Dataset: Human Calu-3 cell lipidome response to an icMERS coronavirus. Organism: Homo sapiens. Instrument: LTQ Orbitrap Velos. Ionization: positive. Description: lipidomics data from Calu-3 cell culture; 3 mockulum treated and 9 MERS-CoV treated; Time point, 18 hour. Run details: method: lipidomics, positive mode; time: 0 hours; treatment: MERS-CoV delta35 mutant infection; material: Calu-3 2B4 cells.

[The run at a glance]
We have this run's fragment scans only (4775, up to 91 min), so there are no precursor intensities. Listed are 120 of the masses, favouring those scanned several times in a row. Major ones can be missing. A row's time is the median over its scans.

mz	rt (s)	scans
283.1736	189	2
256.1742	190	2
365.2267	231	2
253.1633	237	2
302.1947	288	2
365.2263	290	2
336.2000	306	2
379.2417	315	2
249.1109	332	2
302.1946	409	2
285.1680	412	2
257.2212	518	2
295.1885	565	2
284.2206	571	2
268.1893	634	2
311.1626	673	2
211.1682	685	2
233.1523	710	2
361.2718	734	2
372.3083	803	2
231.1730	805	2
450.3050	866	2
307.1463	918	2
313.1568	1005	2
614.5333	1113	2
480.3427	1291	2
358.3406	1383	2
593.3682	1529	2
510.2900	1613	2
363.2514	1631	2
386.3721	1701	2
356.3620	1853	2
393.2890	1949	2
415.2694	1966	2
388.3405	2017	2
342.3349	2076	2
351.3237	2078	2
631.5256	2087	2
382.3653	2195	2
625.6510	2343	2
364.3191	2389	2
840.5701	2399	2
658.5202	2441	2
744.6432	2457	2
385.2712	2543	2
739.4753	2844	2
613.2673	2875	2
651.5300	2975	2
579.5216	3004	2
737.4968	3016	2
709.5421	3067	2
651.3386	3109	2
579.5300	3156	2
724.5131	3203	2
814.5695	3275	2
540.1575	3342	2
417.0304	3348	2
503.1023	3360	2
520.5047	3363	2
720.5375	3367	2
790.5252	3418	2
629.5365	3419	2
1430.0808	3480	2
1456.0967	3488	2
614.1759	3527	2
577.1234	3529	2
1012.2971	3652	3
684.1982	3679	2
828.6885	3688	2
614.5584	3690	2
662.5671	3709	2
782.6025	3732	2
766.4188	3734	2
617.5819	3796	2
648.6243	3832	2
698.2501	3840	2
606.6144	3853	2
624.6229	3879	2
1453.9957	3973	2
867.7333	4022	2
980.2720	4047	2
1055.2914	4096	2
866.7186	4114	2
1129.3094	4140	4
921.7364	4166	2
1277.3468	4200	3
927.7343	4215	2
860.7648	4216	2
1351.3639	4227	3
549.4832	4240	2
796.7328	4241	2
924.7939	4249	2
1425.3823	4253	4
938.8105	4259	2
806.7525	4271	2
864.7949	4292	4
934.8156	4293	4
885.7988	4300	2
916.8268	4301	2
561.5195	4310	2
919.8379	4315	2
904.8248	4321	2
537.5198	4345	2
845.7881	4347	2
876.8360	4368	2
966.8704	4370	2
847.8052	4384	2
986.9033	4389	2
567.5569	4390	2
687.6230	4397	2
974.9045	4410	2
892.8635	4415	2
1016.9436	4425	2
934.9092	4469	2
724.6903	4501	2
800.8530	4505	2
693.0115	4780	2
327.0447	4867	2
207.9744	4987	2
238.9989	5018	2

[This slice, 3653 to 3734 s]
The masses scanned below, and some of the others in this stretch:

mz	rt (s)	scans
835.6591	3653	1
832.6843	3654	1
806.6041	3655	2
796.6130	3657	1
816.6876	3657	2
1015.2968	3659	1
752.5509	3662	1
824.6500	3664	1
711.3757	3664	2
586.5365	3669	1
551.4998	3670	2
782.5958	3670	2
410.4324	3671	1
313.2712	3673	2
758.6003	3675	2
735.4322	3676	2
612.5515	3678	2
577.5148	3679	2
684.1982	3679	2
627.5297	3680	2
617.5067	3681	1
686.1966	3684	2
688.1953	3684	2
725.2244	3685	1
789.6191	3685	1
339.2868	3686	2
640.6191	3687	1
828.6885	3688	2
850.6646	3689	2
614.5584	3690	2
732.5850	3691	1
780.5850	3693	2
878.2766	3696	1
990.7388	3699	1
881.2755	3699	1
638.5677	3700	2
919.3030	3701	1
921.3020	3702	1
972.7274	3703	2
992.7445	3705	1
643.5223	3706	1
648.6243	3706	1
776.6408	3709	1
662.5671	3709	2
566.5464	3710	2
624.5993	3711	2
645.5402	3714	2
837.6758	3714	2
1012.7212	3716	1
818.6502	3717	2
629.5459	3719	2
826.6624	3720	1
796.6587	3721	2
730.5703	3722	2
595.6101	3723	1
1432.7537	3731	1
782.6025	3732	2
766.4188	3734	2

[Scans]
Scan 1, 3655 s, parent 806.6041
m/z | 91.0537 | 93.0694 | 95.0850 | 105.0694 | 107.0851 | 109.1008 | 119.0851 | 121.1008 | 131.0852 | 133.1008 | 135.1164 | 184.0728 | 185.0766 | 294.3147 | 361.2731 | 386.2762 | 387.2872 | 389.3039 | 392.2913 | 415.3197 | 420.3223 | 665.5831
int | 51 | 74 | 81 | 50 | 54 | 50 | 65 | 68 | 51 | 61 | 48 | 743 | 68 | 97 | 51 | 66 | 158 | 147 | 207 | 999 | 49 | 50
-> Ion formula probably C47H85NO7P+. (p = 0.69).
Assigned peaks:
m/z 91.0537 C7H7+
m/z 93.0694 C7H9+
m/z 95.0850 C7H11+
m/z 105.0694 C8H9+
m/z 107.0851 C8H11+
m/z 109.1008 C8H13+
m/z 119.0851 C9H11+
m/z 121.1008 C9H13+
m/z 131.0852 C10H11+
m/z 133.1008 C10H13+
m/z 135.1164 C10H15+
m/z 184.0728 C5H15NO4P+
m/z 294.3147 C20H40N+
m/z 361.2731 C23H37O3+
m/z 387.2872 C25H39O3+
m/z 389.3039 C25H41O3+
m/z 392.2913 C20H43NO4P+
m/z 415.3197 C27H43O3+
m/z 420.3223 C22H47NO4P+

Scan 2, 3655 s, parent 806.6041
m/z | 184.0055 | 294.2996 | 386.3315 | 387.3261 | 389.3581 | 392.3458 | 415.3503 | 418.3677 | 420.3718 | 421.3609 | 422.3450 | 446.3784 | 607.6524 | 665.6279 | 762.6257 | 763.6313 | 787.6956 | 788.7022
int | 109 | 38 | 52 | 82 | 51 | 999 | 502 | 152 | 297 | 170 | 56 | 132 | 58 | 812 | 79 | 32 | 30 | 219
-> Ion formula probably C47H85NO7P+. This scan alone may not settle the call.

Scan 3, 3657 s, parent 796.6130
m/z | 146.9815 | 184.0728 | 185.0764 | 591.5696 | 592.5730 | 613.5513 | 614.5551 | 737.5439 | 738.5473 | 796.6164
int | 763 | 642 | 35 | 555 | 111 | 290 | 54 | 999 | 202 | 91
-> Ion formula probably C44H88NNaO7P+. (p = 0.80). Class: Glycerophospholipids.
Assigned peaks:
m/z 146.9815 C2H5NaO4P+
m/z 737.5439 C41H79NaO7P+ (C3H9N lost)
m/z 796.6164 C44H88NNaO7P+ (precursor)

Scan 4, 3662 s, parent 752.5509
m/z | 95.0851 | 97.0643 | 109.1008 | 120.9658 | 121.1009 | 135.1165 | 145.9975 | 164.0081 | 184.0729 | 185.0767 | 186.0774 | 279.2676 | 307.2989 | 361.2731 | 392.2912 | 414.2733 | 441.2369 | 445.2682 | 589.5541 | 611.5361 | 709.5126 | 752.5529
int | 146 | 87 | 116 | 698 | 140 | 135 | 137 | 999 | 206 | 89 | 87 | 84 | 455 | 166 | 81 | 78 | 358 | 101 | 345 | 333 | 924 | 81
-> Ion formula probably C41H80NNaO7P+. This ion alone may not settle the call. (p = 0.56).
Assigned peaks:
m/z 95.0851 C7H11+
m/z 97.0643 C6H9O+
m/z 109.1008 C8H13+
m/z 121.1009 C9H13+
m/z 135.1165 C10H15+
m/z 145.9975 C2H6NNaO3P+
m/z 164.0081 C2H8NNaO4P+
m/z 279.2676 C19H35O+
m/z 307.2989 C21H39O+
m/z 361.2731 C23H37O3+
m/z 414.2733 C20H42NNaO4P+
m/z 441.2369 C21H39NaO6P+
m/z 611.5361 C39H72NaO3+
m/z 709.5126 C39H75NaO7P+ (C2H5N lost)
m/z 752.5529 C41H80NNaO7P+ (precursor)

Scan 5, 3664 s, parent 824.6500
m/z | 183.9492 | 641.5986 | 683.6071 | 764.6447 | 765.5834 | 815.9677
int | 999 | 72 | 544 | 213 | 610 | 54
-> Ion formula probably C48H91NO7P+. This scan alone may not settle the call.

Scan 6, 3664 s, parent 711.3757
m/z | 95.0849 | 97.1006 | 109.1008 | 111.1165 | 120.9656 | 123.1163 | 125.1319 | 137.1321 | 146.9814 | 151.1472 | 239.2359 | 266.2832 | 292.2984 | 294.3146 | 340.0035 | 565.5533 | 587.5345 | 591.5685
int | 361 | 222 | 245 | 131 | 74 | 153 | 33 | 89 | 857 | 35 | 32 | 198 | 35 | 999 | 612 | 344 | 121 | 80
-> By mass alone: 137.1321 C10H17+, 123.1163 C9H15+, 111.1165 C8H15+, 109.1008 C8H13+, 97.1006 C7H13+, 95.0849 C7H11+.

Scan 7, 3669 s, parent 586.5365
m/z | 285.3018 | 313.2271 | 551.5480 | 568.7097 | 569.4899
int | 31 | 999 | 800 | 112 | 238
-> Ion formula C35H72NO5+; adduct and structure open. This scan alone may not settle the call. Some main peaks are unassigned, so the spectrum may be mixed.

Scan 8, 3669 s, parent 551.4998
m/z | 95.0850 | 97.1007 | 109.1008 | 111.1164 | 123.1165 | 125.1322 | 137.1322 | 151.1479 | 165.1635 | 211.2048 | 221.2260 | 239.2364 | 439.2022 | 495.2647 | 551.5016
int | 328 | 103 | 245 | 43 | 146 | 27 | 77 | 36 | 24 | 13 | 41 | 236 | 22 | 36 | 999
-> Ion formula C35H67O4+; adduct and structure open. (p = 1.00). Class: Glycerolipids.
Assigned peaks:
m/z 95.0850 C7H11+
m/z 97.1007 C7H13+
m/z 109.1008 C8H13+
m/z 111.1164 C8H15+
m/z 123.1165 C9H15+
m/z 125.1322 C9H17+
m/z 137.1322 C10H17+
m/z 151.1479 C11H19+
m/z 165.1635 C12H21+
m/z 221.2260 C16H29+
m/z 239.2364 C16H31O+
m/z 551.5016 C35H67O4+ (precursor)

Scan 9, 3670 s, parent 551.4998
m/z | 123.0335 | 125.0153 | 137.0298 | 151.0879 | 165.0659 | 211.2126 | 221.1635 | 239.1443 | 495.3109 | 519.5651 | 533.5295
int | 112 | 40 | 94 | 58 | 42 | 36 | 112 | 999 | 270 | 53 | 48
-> Ion formula C35H67O4+; adduct and structure open. This scan alone may not settle the call.

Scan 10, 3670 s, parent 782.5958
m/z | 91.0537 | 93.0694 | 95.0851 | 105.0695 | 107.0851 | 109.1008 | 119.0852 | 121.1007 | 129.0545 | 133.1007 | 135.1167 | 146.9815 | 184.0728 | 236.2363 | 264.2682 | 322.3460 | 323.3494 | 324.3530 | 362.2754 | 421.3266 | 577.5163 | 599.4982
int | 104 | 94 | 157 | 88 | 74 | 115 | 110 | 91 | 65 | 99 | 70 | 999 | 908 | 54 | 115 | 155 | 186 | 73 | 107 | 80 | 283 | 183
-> By mass alone: 135.1167 C10H15+, 133.1007 C10H13+, 129.0545 C6H9O3+, 121.1007 C9H13+, 119.0852 C9H11+, 109.1008 C8H13+, 107.0851 C8H11+, 105.0695 C8H9+, 95.0851 C7H11+, 93.0694 C7H9+, 91.0537 C7H7+.

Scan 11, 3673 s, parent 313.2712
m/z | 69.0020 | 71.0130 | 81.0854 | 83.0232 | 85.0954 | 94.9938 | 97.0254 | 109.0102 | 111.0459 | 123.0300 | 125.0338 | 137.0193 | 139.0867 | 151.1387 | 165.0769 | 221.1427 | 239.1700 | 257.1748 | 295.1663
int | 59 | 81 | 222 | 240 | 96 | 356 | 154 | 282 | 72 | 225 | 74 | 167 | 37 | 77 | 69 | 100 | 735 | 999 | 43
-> Ion formula C19H37O3+; adduct and structure open. This scan alone may not settle the call. Some main peaks are unassigned, so the spectrum may be mixed.

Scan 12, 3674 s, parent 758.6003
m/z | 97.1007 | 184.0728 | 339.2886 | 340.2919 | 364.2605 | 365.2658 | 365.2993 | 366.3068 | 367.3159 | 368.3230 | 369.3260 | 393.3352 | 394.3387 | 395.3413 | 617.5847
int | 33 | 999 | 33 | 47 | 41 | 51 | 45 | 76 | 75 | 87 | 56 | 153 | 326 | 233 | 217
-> Ion formula probably C43H85NO7P+. (p = 0.81).
Assigned peaks:
m/z 184.0728 C5H15NO4P+
m/z 364.2605 C18H39NO4P+
m/z 365.2658 C22H37O4+
m/z 393.3352 C25H45O3+
m/z 617.5847 C41H77O3+

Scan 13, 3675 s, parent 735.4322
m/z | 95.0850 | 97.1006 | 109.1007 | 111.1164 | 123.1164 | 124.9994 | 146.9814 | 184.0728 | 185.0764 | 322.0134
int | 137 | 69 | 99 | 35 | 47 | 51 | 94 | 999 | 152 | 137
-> By mass alone: 109.1007 C8H13+, 97.1006 C7H13+, 95.0850 C7H11+.

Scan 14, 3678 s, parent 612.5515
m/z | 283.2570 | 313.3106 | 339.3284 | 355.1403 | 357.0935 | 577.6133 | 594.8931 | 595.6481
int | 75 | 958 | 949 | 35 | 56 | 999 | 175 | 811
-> Ion formula probably C37H74NO5+. Some main peaks are unassigned, so the spectrum may be mixed.

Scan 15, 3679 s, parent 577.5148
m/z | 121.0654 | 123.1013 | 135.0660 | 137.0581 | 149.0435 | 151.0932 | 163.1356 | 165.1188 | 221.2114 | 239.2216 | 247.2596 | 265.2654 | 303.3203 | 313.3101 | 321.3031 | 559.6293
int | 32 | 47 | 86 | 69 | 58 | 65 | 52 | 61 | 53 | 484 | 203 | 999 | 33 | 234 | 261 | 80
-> Ion formula C37H69O4+; adduct and structure open. This scan alone may not settle the call.

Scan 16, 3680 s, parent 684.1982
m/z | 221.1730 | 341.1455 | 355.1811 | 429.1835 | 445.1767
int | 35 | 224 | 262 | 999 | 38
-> Likely siloxane background ion. This scan alone may not settle the call. (p = 0.93)

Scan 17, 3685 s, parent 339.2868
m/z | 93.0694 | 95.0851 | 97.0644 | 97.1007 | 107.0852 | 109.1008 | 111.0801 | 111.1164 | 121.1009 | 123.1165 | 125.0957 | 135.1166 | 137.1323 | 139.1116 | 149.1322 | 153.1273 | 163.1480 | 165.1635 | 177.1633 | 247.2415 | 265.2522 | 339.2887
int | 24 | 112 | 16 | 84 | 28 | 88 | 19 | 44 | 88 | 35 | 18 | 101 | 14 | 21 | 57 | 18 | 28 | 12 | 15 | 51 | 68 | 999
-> C21H39O3+; most likely C21H40O4 as [M+H-H2O]+. No structure assigned. (p = 0.84).
Assigned peaks:
m/z 93.0694 C7H9+
m/z 95.0851 C7H11+
m/z 97.0644 C6H9O+
m/z 97.1007 C7H13+
m/z 107.0852 C8H11+
m/z 109.1008 C8H13+
m/z 111.0801 C7H11O+
m/z 111.1164 C8H15+
m/z 121.1009 C9H13+
m/z 123.1165 C9H15+
m/z 125.0957 C8H13O+
m/z 135.1166 C10H15+
m/z 137.1323 C10H17+
m/z 139.1116 C9H15O+
m/z 149.1322 C11H17+
m/z 153.1273 C10H17O+
m/z 163.1480 C12H19+
m/z 165.1635 C12H21+
m/z 177.1633 C13H21+
m/z 247.2415 C18H31+ (C3H8O3 lost)
m/z 265.2522 C18H33O+ (C3H6O2 lost)
m/z 339.2887 C21H39O3+ (precursor)

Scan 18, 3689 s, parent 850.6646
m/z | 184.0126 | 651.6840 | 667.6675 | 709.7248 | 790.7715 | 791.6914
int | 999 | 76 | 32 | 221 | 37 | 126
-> Tentatively the lipid PC 42:3 (C50H94NO8P, [M+H-H2O]+). This scan alone may not settle the call. (p = 0.67)

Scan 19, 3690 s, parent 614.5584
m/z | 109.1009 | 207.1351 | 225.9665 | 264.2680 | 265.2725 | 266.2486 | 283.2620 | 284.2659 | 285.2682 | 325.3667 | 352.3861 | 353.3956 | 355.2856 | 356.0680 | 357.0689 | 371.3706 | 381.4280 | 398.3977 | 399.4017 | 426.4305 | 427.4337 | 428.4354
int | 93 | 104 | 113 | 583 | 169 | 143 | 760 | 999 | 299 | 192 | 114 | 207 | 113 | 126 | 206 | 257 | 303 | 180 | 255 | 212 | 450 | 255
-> Likely inorganic or metal-containing ion. This scan alone may not settle the call. (p = 0.78)

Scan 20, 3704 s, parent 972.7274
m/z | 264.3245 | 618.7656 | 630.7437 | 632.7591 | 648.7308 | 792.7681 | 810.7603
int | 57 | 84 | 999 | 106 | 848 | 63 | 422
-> Ion formula C54H102NO13+; adduct and structure open. This scan alone may not settle the call.

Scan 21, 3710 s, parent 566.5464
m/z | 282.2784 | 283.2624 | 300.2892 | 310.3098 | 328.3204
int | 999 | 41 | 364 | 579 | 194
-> C36H72NO3+; most likely C36H71NO3 as [M+H]+. No structure assigned. (p = 0.99). Class: Fatty Acyls.
Chance of each structure for C36H71NO3 [M+H]+:
0.06 N-hexadecanoyl-N-(2-hydroxyethyl)octadecanamide, CCCCCCCCCCCCCCCCCC(=O)N(CCO)C(=O)CCCCCCCCCCCCCCC
0.03 CCCCCCCCCCCCCCCCCC(=O)NCCOC(=O)CCCCCCCCCCCCCCC (in silico)
0.03 CCCCCCCCCCCCCCCCCC(=O)OCCNC(=O)CCCCCCCCCCCCCCC (in silico)
0.88 none of these
Assigned peaks:
m/z 282.2784 C18H36NO+
m/z 283.2624 C18H35O2+
m/z 300.2892 C18H38NO2+
m/z 310.3098 C20H40NO+
m/z 328.3204 C20H42NO2+

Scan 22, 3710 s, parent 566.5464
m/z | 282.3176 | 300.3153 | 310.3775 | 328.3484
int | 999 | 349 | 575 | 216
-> Ion formula probably C36H72NO3+. This scan alone may not settle the call.

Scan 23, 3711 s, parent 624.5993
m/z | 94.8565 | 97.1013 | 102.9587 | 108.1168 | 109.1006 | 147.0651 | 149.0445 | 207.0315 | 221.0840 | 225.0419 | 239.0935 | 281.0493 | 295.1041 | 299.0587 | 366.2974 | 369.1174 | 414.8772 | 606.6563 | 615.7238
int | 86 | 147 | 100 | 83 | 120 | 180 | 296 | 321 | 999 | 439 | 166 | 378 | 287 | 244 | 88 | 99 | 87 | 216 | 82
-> By mass alone: 109.1006 C8H13+, 97.1013 C7H13+.

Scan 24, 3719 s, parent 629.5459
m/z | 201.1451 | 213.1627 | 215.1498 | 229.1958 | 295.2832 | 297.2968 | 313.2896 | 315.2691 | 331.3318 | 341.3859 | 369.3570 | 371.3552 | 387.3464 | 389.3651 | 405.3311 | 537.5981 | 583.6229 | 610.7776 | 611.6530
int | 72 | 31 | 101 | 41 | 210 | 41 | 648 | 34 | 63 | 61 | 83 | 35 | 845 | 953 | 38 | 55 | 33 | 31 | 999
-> Ion formula C41H73O4+; adduct and structure open. This scan alone may not settle the call.

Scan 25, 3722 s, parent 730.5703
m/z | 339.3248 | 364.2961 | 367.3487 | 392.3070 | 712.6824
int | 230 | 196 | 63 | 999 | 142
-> Ion formula C41H81NO7P+; adduct and structure open. (p = 0.97). Class: Glycerophospholipids. This scan alone may not settle the call.
Assigned peaks:
m/z 339.3248 C22H43O2+
m/z 364.2961 C19H43NO3P+

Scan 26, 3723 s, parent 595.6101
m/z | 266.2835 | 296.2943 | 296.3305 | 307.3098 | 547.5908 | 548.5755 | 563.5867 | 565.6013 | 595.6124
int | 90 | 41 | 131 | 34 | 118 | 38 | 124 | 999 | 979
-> Ion formula probably C38H79N2O2+. (p = 0.80).
Assigned peaks:
m/z 266.2835 C18H36N+
m/z 296.2943 C19H38NO+
m/z 296.3305 C20H42N+
m/z 547.5908 C37H75N2+ (CH4O2 lost)
m/z 563.5867 C37H75N2O+ (CH4O lost)
m/z 565.6013 C37H77N2O+ (CH2O lost)
m/z 595.6124 C38H79N2O2+ (precursor)

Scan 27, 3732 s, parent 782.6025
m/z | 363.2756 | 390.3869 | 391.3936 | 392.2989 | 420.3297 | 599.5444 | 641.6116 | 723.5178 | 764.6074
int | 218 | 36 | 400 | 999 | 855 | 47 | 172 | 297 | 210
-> Ion formula C45H85NO7P+; adduct and structure open. This scan alone may not settle the call.

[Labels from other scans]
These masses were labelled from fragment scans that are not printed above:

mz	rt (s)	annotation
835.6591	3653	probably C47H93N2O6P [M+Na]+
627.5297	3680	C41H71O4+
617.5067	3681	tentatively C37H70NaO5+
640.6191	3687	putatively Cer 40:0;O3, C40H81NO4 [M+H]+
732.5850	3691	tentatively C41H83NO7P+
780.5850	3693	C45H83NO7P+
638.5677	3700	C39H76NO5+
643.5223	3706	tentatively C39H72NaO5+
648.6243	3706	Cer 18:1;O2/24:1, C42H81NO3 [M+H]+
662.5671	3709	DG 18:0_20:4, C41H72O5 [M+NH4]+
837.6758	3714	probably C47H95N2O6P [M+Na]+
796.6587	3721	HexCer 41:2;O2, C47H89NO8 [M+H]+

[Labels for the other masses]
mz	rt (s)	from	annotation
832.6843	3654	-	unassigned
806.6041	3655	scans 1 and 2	tentatively C47H85NO7P+
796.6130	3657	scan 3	tentatively C44H88NNaO7P+
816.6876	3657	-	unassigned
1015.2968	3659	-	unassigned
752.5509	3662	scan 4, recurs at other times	tentatively C41H80NNaO7P+ (perhaps background, or a peak's tail)
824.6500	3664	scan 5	tentatively C48H91NO7P+
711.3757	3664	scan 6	unassigned
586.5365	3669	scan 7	probably C35H72NO5+ (the spectrum may be mixed)
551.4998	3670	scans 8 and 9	C35H67O4+
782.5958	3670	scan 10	unassigned
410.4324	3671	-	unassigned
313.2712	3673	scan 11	probably C19H37O3+ (the spectrum may be mixed)
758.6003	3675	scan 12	tentatively C43H85NO7P+
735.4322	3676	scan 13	unassigned
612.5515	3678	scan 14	tentatively C37H74NO5+ (the spectrum may be mixed)
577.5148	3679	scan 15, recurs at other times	probably C37H69O4+ (perhaps background, or a peak's tail)
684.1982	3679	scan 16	probably a siloxane background ion
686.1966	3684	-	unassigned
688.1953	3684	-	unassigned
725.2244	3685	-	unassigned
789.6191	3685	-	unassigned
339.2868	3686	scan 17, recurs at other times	probably C21H40O4 [M+H-H2O]+ (perhaps background, or a peak's tail)
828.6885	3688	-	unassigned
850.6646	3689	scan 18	tentatively PC 42:3, C50H94NO8P [M+H-H2O]+
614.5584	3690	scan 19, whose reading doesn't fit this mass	unassigned
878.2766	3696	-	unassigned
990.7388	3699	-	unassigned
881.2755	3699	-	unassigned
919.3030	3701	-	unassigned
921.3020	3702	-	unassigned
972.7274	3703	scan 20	probably C54H102NO13+
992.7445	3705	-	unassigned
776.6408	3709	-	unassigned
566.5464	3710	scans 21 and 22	probably C36H71NO3 [M+H]+
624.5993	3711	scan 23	unassigned
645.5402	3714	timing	probably [M+H]+ of the molecule that gives 662.5671 (DG 18:0_20:4)
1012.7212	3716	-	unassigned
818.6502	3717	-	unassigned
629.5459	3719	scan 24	probably C41H73O4+
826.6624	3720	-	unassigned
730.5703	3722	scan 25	probably C41H81NO7P+
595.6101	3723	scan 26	tentatively C38H79N2O2+
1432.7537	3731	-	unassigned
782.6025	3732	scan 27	probably C45H85NO7P+
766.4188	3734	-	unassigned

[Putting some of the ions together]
- At 3709 s, 2 masses probably come from one molecule, DG 18:0_20:4 (C41H72O5): 662.5671 [M+NH4]+ and 645.5402 [M+H]+.